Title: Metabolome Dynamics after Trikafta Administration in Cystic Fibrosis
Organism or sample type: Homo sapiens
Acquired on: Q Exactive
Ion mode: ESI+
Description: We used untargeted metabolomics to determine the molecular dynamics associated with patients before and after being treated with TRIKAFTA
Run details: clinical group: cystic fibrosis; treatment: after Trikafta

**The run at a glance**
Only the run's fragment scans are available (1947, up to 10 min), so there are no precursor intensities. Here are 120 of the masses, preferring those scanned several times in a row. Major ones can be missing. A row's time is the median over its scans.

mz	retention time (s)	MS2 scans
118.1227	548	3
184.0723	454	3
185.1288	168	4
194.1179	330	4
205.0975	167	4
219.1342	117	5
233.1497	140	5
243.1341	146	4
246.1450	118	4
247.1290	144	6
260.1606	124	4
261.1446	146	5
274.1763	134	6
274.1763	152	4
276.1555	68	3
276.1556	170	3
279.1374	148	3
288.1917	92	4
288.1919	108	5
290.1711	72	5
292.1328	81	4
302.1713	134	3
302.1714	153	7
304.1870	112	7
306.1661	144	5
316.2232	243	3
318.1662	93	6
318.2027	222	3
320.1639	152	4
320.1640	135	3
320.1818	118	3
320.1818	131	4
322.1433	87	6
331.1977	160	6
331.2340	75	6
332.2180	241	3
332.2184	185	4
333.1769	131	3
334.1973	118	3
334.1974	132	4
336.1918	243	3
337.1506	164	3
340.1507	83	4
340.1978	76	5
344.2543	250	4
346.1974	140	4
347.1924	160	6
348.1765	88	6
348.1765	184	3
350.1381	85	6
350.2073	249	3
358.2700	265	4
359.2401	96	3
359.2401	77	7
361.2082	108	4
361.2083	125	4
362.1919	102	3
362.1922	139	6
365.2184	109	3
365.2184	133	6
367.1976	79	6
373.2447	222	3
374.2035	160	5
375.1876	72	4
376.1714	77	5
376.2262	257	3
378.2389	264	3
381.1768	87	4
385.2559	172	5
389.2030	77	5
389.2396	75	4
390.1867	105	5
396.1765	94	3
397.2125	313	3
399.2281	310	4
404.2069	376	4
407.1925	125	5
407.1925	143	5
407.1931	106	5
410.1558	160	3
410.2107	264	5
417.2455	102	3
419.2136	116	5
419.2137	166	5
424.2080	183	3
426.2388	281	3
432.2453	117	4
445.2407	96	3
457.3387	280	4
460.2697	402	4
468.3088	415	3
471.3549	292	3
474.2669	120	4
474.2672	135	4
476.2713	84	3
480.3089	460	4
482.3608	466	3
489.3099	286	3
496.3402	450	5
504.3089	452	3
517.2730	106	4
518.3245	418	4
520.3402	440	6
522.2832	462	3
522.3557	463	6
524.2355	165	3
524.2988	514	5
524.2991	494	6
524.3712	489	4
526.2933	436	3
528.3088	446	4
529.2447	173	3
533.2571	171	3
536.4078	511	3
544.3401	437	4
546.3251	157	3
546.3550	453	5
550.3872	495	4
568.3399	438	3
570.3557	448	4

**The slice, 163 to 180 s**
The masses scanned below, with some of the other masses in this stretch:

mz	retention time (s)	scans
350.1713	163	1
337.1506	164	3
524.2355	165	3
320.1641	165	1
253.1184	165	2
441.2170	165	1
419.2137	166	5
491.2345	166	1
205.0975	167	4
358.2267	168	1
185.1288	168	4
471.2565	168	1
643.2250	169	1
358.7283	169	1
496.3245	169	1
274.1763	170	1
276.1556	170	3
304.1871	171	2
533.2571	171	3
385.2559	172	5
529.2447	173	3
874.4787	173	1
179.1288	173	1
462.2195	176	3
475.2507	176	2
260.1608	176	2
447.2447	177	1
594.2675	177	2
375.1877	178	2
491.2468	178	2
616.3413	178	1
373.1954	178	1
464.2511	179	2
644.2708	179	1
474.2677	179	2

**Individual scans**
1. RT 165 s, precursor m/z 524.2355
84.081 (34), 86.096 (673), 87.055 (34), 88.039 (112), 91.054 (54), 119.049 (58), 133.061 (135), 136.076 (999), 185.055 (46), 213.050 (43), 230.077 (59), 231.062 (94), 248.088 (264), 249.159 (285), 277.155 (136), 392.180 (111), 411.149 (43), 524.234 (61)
C23H34N5O9+; most likely C23H33N5O9 as [M+H]+. No structure assigned. (p = 1.00). Class: Polypeptides.
Possible structures for C23H33N5O9 [M+H]+ (probability): 7% CCC(C)C(N)C(=O)NC(Cc1ccc(O)cc1)C(=O)NC(CC(=O)O)C(=O)NC(CC(N)=O)C(=O)O (in silico) | 6% CC(C)CC(N)C(=O)NC(Cc1ccc(O)cc1)C(=O)NC(CC(=O)O)C(=O)NC(CC(N)=O)C(=O)O (in silico) | 87% not listed
Fragment ions: 524.234 C23H34N5O9+ precursor | 392.180 C16H28N2O9+• | 277.155 C15H21N2O3+ | 249.159 C14H21N2O2+ | 248.088 C8H14N3O6+ | 231.062 C8H11N2O6+ | 230.077 C8H12N3O5+ | 213.050 C8H9N2O5+ | 185.055 C7H9N2O4+ | 136.076 C8H10NO+ | 133.061 C4H9N2O3+ | 119.049 C8H7O+ | 91.054 C7H7+ | 88.039 C3H6NO2+ | 86.096 C5H12N+

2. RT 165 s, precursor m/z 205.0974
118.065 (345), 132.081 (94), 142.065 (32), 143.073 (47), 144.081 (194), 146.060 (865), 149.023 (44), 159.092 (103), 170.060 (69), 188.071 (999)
[M+H]+ of Tryptophan (C11H12N2O2); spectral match. NC(Cc1c[nH]c2ccccc12)C(=O)O No standard was run, so an isomer is possible. Belongs to Indoles and derivatives.
Fragment ions: 188.071 C11H10NO2+ | 170.060 C11H8NO+ | 159.092 C10H11N2+ tryptophan immonium | 146.060 C9H8NO+ | 144.081 C10H10N+ | 142.065 C10H8N+ | 132.081 C9H10N+ (piece *Cc1c[nH]c2ccccc12) | 118.065 C8H8N+ (piece *c1c[nH]c2ccccc12)

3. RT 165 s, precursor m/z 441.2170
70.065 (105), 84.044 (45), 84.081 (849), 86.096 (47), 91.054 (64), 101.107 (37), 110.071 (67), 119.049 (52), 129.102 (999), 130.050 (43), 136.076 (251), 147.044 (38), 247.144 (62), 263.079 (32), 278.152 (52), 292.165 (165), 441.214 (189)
Tentatively Tyr-Lys-Met, CSCCC(NC(=O)C(CCCCN)NC(=O)C(N)Cc1ccc(O)cc1)C(=O)O or a related isomer (C20H32N4O5S, [M+H]+). (p = 0.62). Class: Polypeptides.
Fragment ions: 441.214 C20H33N4O5S+ precursor | 292.165 C15H22N3O3+ | 247.144 C14H19N2O2+ | 136.076 C8H10NO+ | 130.050 C5H8NO3+ | 129.102 C6H13N2O+ | 119.049 C8H7O+ | 110.071 C5H8N3+ | 91.054 C7H7+ | 86.096 C5H12N+ | 84.081 C5H10N+ | 84.044 C4H6NO+ | 70.065 C4H8N+

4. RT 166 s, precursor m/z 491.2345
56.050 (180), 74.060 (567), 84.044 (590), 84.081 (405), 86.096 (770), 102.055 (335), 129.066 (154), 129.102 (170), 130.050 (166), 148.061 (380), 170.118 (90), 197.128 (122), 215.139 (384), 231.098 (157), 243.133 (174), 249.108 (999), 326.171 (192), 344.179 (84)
Ion formula probably C20H35N4O10+. (p = 0.59). Class: Polypeptides.
Fragment ions: 326.171 C15H24N3O5+ | 249.108 C9H17N2O6+ | 231.098 C9H15N2O5+ | 215.139 C10H19N2O3+ | 197.128 C10H17N2O2+ | 170.118 C9H16NO2+ | 148.061 C5H10NO4+ | 130.050 C5H8NO3+ | 129.102 C6H13N2O+ | 129.066 C5H9N2O2+ | 102.055 C4H8NO2+ | 86.096 C5H12N+ | 84.081 C5H10N+ | 84.044 C4H6NO+ | 74.060 C3H8NO+ | 56.050 C3H6N+

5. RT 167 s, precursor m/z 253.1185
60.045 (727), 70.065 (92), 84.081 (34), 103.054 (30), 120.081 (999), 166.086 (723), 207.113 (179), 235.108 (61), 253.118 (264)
Formula C12H16N2O4, ion [M+H]+. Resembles Ser-phe (c1cccc(CC(NC(=O)C(N)CO)C(=O)O)c1) but not peak for peak; possibly an isomer. Class: Organic acids and derivatives > Carboxylic acids and derivatives.
Fragment ions: 253.118 C12H17N2O4+ precursor | 235.108 C12H15N2O3+ | 207.113 C11H15N2O2+ | 166.086 C9H12NO2+ | 120.081 C8H10N+ | 84.081 C5H10N+ | 70.065 C4H8N+ | 60.045 C2H6NO+

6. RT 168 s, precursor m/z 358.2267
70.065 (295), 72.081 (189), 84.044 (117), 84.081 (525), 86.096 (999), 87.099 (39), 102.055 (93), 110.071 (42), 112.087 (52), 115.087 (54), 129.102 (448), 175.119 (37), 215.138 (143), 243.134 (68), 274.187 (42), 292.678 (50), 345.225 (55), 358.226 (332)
By mass alone: 129.102 C6H13N2O+, 115.087 C5H11N2O+, 112.087 C5H10N3+, 102.055 C4H8NO2+, 86.096 C5H12N+, 84.081 C5H10N+, 84.044 C4H6NO+, 72.081 C4H10N+, 70.065 C4H8N+. Possible markers: 86.096 (leucine or isoleucine immonium), 84.081 (lysine or pipecolate immonium), 70.065 (proline immonium).

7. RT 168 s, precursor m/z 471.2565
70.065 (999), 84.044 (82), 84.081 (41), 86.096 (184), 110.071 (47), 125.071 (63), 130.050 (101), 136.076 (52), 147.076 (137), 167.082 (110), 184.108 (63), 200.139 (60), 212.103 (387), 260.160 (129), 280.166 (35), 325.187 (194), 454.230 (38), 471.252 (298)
C20H35N6O7+; most likely C20H34N6O7 as [M+H]+. No structure assigned. (p = 0.97). Class: Polypeptides.
Possible structures for C20H34N6O7 [M+H]+ (probability): 7% CCC(C)C(NC(=O)C(CC(N)=O)NC(=O)C1CCCN1)C(=O)NC(CCC(N)=O)C(=O)O (in silico) | 4% CC(C)CC(NC(=O)C(CC(N)=O)NC(=O)C1CCCN1)C(=O)NC(CCC(N)=O)C(=O)O (in silico) | 89% not listed
Fragment ions: 471.252 C20H35N6O7+ precursor | 325.187 C15H25N4O4+ | 260.160 C11H22N3O4+ | 212.103 C9H14N3O3+ | 200.139 C9H18N3O2+ | 184.108 C8H14N3O2+ | 167.082 C8H11N2O2+ | 147.076 C5H11N2O3+ | 136.076 C8H10NO+ | 130.050 C5H8NO3+ | 125.071 C6H9N2O+ | 110.071 C5H8N3+ | 86.096 C5H12N+ | 84.081 C5H10N+ | 84.044 C4H6NO+ | 70.065 C4H8N+

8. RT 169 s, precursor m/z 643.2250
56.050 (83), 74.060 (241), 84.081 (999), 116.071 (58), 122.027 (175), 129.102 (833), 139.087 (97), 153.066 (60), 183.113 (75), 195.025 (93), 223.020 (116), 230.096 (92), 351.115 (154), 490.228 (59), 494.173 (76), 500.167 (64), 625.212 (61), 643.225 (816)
By mass alone: 153.066 C7H9N2O2+, 139.087 C7H11N2O+, 129.102 C6H13N2O+, 116.071 C5H10NO2+, 84.081 C5H10N+, 74.060 C3H8NO+, 56.050 C3H6N+. Possible markers: 84.081 (lysine or pipecolate immonium).

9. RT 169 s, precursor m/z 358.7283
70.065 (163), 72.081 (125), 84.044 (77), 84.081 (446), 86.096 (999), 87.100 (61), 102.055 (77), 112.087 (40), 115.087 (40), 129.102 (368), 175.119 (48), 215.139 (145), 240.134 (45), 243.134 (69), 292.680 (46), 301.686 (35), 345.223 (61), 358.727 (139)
By mass alone: 129.102 C6H13N2O+, 102.055 C4H8NO2+, 86.096 C5H12N+, 84.081 C5H10N+, 84.044 C4H6NO+, 72.081 C4H10N+, 70.065 C4H8N+. Possible markers: 86.096 (leucine or isoleucine immonium), 84.081 (lysine or pipecolate immonium), 70.065 (proline immonium).

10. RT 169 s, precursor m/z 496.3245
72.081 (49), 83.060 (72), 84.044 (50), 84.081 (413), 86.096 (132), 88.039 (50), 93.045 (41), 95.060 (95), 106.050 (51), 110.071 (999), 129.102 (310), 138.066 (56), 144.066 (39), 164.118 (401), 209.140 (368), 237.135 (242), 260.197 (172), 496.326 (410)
C23H42N7O5+; most likely C23H41N7O5 as [M+H]+. No structure assigned. (p = 0.82). Class: Polypeptides.
Fragment ions: 496.326 C23H42N7O5+ precursor | 260.197 C12H26N3O3+ | 237.135 C11H17N4O2+ | 209.140 C10H17N4O+ | 164.118 C9H14N3+ | 138.066 C6H8N3O+ | 129.102 C6H13N2O+ | 110.071 C5H8N3+ | 106.050 C3H8NO3+ | 95.060 C5H7N2+ | 93.045 C5H5N2+ | 88.039 C3H6NO2+ | 86.096 C5H12N+ | 84.081 C5H10N+ | 84.044 C4H6NO+ | 83.060 C4H7N2+ | 72.081 C4H10N+

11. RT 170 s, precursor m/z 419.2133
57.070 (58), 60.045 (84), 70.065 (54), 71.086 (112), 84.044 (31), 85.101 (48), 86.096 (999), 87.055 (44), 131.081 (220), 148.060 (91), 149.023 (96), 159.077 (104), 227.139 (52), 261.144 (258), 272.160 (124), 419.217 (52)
C17H31N4O8+; most likely C17H30N4O8 as [M+H]+. No structure assigned. (p = 0.98). Class: Polypeptides.
Fragment ions: 419.217 C17H31N4O8+ precursor | 272.160 C12H22N3O4+ | 261.144 C11H21N2O5+ | 227.139 C11H19N2O3+ | 159.077 C6H11N2O3+ | 149.023 C8H5O3+ | 148.060 C5H10NO4+ | 131.081 C5H11N2O2+ | 87.055 C3H7N2O+ | 86.096 C5H12N+ | 85.101 C6H13+ | 71.086 C5H11+ | 70.065 C4H8N+ | 60.045 C2H6NO+ | 57.070 C4H9+

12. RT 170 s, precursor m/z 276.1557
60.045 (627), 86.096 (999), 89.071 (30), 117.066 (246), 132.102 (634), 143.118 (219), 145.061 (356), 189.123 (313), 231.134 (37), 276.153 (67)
C11H22N3O5+; most likely C11H21N3O5 as [M+H]+. No structure assigned. (p = 1.00). Class: Carboxylic acids and derivatives.
Possible structures for C11H21N3O5 [M+H]+ (probability): 45% Ser-Gly-Leu, CC(C)CC(NC(=O)CNC(=O)C(N)CO)C(=O)O | 5% Ser-Gly-Ile, CCC(C)C(NC(=O)CNC(=O)C(N)CO)C(=O)O | 50% not listed
Fragment ions: 276.153 C11H22N3O5+ precursor | 189.123 C8H17N2O3+ | 145.061 C5H9N2O3+ | 143.118 C7H15N2O+ | 132.102 C6H14NO2+ | 117.066 C4H9N2O2+ | 86.096 C5H12N+ | 60.045 C2H6NO+

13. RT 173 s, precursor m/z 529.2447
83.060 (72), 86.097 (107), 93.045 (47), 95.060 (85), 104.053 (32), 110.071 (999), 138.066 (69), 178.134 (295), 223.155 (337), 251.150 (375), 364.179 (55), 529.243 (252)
Formula candidates: C30H33N4O5+ 0.20. By mass alone: 138.066 C6H8N3O+, 110.071 C5H8N3+, 95.060 C5H7N2+, 86.097 C5H12N+, 83.060 C4H7N2+. Possible markers: 110.071 (histidine immonium).

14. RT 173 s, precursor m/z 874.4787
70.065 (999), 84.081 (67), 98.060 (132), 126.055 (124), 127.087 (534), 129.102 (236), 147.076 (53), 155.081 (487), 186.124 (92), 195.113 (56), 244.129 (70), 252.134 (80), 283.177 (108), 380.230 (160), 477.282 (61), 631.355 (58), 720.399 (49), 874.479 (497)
C40H64N11O11+; most likely C40H63N11O11 as [M+H]+. No structure assigned. (p = 0.85). Class: Polypeptides.
Possible structures for C40H63N11O11 [M+H]+ (probability): 14% NCCCCC(NC(=O)CNC(=O)C1CCCN1C(=O)C1CCCN1C(=O)C1CCCN1C(=O)C1CCCN1C(=O)CN)C(=O)N1CCCC1C(=O)NC(CCC(N)=O)C(=O)O (in silico) | 86% not listed
Fragment ions: 874.479 C40H64N11O11+ precursor | 283.177 C13H23N4O3+ | 252.134 C12H18N3O3+ | 244.129 C10H18N3O4+ | 195.113 C10H15N2O2+ | 186.124 C8H16N3O2+ | 155.081 C7H11N2O2+ | 147.076 C5H11N2O3+ | 129.102 C6H13N2O+ | 127.087 C6H11N2O+ | 126.055 C6H8NO2+ | 98.060 C5H8NO+ | 84.081 C5H10N+ | 70.065 C4H8N+

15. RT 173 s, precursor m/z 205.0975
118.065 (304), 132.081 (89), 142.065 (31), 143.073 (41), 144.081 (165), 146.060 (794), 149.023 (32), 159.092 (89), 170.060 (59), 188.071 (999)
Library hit: Tryptophan; C11H12N2O2; [M+H]+; NC(Cc1c[nH]c2ccccc12)C(=O)O. Could also be O=C(O)CNCc1c[nH]c2ccccc12. Compound class: Organoheterocyclic compounds / Indoles and derivatives.
Fragment ions: 188.071 C11H10NO2+ | 170.060 C11H8NO+ | 159.092 C10H11N2+ | 146.060 C9H8NO+ | 144.081 C10H10N+ | 142.065 C10H8N+ | 132.081 C9H10N+ | 118.065 C8H8N+

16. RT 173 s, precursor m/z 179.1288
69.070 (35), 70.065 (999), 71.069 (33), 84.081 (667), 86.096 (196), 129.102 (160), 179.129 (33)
Formula candidates: C9H15N4+ 0.70. Under C9H15N4+: peaks explained: 86.096 C5H12N+, 84.081 C5H10N+, 70.065 C4H8N+.

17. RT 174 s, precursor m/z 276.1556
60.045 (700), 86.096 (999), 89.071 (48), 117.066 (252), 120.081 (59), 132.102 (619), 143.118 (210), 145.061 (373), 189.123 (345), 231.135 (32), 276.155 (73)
C11H22N3O5+; most likely C11H21N3O5 as [M+H]+. No structure assigned. (p = 1.00). Class: Carboxylic acids and derivatives.
Possible structures for C11H21N3O5 [M+H]+ (probability): 45% Ser-Gly-Leu, CC(C)CC(NC(=O)CNC(=O)C(N)CO)C(=O)O | 5% Ser-Gly-Ile, CCC(C)C(NC(=O)CNC(=O)C(N)CO)C(=O)O | 50% not listed
Fragment ions: 276.155 C11H22N3O5+ precursor | 189.123 C8H17N2O3+ | 145.061 C5H9N2O3+ | 143.118 C7H15N2O+ | 132.102 C6H14NO2+ | 120.081 C8H10N+ | 117.066 C4H9N2O2+ | 89.071 C3H9N2O+ | 86.096 C5H12N+ | 60.045 C2H6NO+

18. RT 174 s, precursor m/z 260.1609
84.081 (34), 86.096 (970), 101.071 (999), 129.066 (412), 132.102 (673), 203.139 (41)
C11H22N3O4+; most likely C11H21N3O4 as [M+H]+. No structure assigned. (p = 0.99). Class: Carboxylic acids and derivatives.
Fragment ions: 203.139 C9H19N2O3+ | 132.102 C6H14NO2+ | 129.066 C5H9N2O2+ | 101.071 C4H9N2O+ | 86.096 C5H12N+

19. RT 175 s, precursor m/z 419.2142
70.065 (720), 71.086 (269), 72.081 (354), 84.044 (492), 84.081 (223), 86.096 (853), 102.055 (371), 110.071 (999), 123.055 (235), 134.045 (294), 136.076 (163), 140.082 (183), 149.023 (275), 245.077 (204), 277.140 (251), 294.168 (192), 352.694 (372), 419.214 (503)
C17H31N4O8+; most likely C17H30N4O8 as [M+H]+. No structure assigned. (p = 0.92). Class: Polypeptides. A better scan would help confirm this.
Fragment ions: 419.214 C17H31N4O8+ precursor | 277.140 C11H21N2O6+ | 245.077 C9H13N2O6+ | 149.023 C8H5O3+ | 140.082 C6H10N3O+ | 136.076 C8H10NO+ | 134.045 C4H8NO4+ | 123.055 C6H7N2O+ | 110.071 C5H8N3+ | 102.055 C4H8NO2+ | 86.096 C5H12N+ | 84.081 C5H10N+ | 84.044 C4H6NO+ | 72.081 C4H10N+ | 71.086 C5H11+ | 70.065 C4H8N+

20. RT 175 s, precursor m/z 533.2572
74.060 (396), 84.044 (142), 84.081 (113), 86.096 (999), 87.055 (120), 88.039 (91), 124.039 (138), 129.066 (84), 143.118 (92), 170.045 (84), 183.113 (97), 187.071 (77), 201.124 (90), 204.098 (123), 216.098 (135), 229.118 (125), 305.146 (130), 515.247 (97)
C21H37N6O10+; most likely C21H36N6O10 as [M+H]+. No structure assigned. (p = 1.00). Class: Polypeptides.
Fragment ions: 515.247 C21H35N6O9+ | 305.146 C11H21N4O6+ | 229.118 C10H17N2O4+ | 216.098 C8H14N3O4+ | 204.098 C7H14N3O4+ | 201.124 C9H17N2O3+ | 187.071 C7H11N2O4+ | 183.113 C9H15N2O2+ | 170.045 C7H8NO4+ | 143.118 C7H15N2O+ | 129.066 C5H9N2O2+ | 124.039 C6H6NO2+ | 88.039 C3H6NO2+ | 87.055 C3H7N2O+ | 86.096 C5H12N+ | 84.081 C5H10N+ | 84.044 C4H6NO+ | 74.060 C3H8NO+

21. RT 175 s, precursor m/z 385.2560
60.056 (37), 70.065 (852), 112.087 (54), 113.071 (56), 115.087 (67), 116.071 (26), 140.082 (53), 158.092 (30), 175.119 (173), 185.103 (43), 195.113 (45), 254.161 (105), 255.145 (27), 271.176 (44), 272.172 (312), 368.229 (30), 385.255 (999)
C17H33N6O4+; most likely C17H32N6O4 as [M+H]+. No structure assigned. (p = 0.95). Class: Polypeptides.
Possible structures for C17H32N6O4 [M+H]+ (probability): 18% leucylprolylarginine, CC(C)CC(N)C(=O)N1CCCC1C(=O)NC(CCCN=C(N)N)C(=O)O | 12% Ile-Pro-Arg, CCC(C)C(N)C(=O)N1CCCC1C(=O)NC(CCCN=C(N)N)C(=O)O | 70% not listed
Fragment ions: 385.255 C17H33N6O4+ precursor | 272.172 C11H22N5O3+ | 271.176 C12H23N4O3+ | 254.161 C11H20N5O2+ | 195.113 C10H15N2O2+ | 185.103 C7H13N4O2+ | 175.119 C6H15N4O2+ | 140.082 C6H10N3O+ | 115.087 C5H11N2O+ | 113.071 C5H9N2O+ | 112.087 C5H10N3+ | 70.065 C4H8N+

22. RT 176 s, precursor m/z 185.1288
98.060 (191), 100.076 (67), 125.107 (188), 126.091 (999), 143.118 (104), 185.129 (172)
Ion formula C9H17N2O2+; adduct and structure open. (p = 1.00). Class: Pyrrolidines.
Fragment ions: 185.129 C9H17N2O2+ precursor | 143.118 C7H15N2O+ | 126.091 C7H12NO+ | 125.107 C7H13N2+ | 100.076 C5H10NO+ | 98.060 C5H8NO+

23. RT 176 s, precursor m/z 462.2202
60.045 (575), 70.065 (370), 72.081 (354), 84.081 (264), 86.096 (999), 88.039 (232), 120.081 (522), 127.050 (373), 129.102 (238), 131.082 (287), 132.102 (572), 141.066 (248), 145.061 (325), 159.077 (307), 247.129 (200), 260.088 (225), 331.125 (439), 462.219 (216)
C18H32N5O9+; most likely C18H31N5O9 as [M+H]+. No structure assigned. (p = 0.99). Class: Polypeptides.
Fragment ions: 462.219 C18H32N5O9+ precursor | 331.125 C12H19N4O7+ | 260.088 C9H14N3O6+ | 247.129 C10H19N2O5+ | 159.077 C6H11N2O3+ | 145.061 C5H9N2O3+ | 141.066 C6H9N2O2+ | 132.102 C6H14NO2+ | 131.082 C5H11N2O2+ | 129.102 C6H13N2O+ | 127.050 C5H7N2O2+ | 120.081 C8H10N+ | 88.039 C3H6NO2+ | 86.096 C5H12N+ | 84.081 C5H10N+ | 72.081 C4H10N+ | 70.065 C4H8N+ | 60.045 C2H6NO+

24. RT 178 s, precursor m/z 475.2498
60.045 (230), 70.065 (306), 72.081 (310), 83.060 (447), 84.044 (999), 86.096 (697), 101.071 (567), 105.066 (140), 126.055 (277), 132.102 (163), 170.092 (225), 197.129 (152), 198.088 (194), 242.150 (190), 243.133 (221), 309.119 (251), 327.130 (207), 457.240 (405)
Formula candidates: C19H35N6O8+ 0.13. Mass differences fit H2O to 457.240. By mass alone: 170.092 C7H12N3O2+, 132.102 C6H14NO2+, 126.055 C6H8NO2+, 105.066 C3H9N2O2+, 101.071 C4H9N2O+, 86.096 C5H12N+, 84.044 C4H6NO+, 83.060 C4H7N2+, 72.081 C4H10N+, 70.065 C4H8N+, 60.045 C2H6NO+. Possible markers: 86.096 (leucine or isoleucine immonium), 84.044 (glutamate or glutamine fragment), 70.065 (proline immonium).

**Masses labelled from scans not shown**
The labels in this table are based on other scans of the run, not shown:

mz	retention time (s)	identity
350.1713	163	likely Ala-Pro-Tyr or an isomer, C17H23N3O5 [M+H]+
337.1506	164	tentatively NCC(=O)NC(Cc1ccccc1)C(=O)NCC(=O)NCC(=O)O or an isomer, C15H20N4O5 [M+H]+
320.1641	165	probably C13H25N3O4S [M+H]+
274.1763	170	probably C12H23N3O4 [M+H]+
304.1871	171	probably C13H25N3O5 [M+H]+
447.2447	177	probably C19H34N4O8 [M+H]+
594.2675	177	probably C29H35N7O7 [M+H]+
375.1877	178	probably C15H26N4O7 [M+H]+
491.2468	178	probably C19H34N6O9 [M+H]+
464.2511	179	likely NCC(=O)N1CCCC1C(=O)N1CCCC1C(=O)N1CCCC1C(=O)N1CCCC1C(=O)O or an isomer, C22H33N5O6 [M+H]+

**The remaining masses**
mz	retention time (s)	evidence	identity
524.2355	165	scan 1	probably C23H33N5O9 [M+H]+
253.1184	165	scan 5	tentatively Ser-phe or an isomer, C12H16N2O4 [M+H]+
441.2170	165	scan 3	tentatively Tyr-Lys-Met or an isomer, C20H32N4O5S [M+H]+
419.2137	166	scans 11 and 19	probably C17H30N4O8 [M+H]+
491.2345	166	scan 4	tentatively C20H35N4O10+
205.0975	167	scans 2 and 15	putatively Tryptophan, C11H12N2O2 [M+H]+
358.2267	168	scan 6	not assigned
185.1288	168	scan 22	C9H17N2O2+
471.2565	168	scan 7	probably C20H34N6O7 [M+H]+
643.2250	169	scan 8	not assigned
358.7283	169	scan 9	not assigned
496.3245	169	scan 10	probably C23H41N7O5 [M+H]+
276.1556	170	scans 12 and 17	probably C11H21N3O5 [M+H]+
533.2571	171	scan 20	probably C21H36N6O10 [M+H]+
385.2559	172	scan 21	probably C17H32N6O4 [M+H]+
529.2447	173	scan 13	not assigned
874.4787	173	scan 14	probably C40H63N11O11 [M+H]+
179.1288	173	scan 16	not assigned
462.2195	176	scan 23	probably C18H31N5O9 [M+H]+
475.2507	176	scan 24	not assigned
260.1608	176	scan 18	probably C11H21N3O4 [M+H]+
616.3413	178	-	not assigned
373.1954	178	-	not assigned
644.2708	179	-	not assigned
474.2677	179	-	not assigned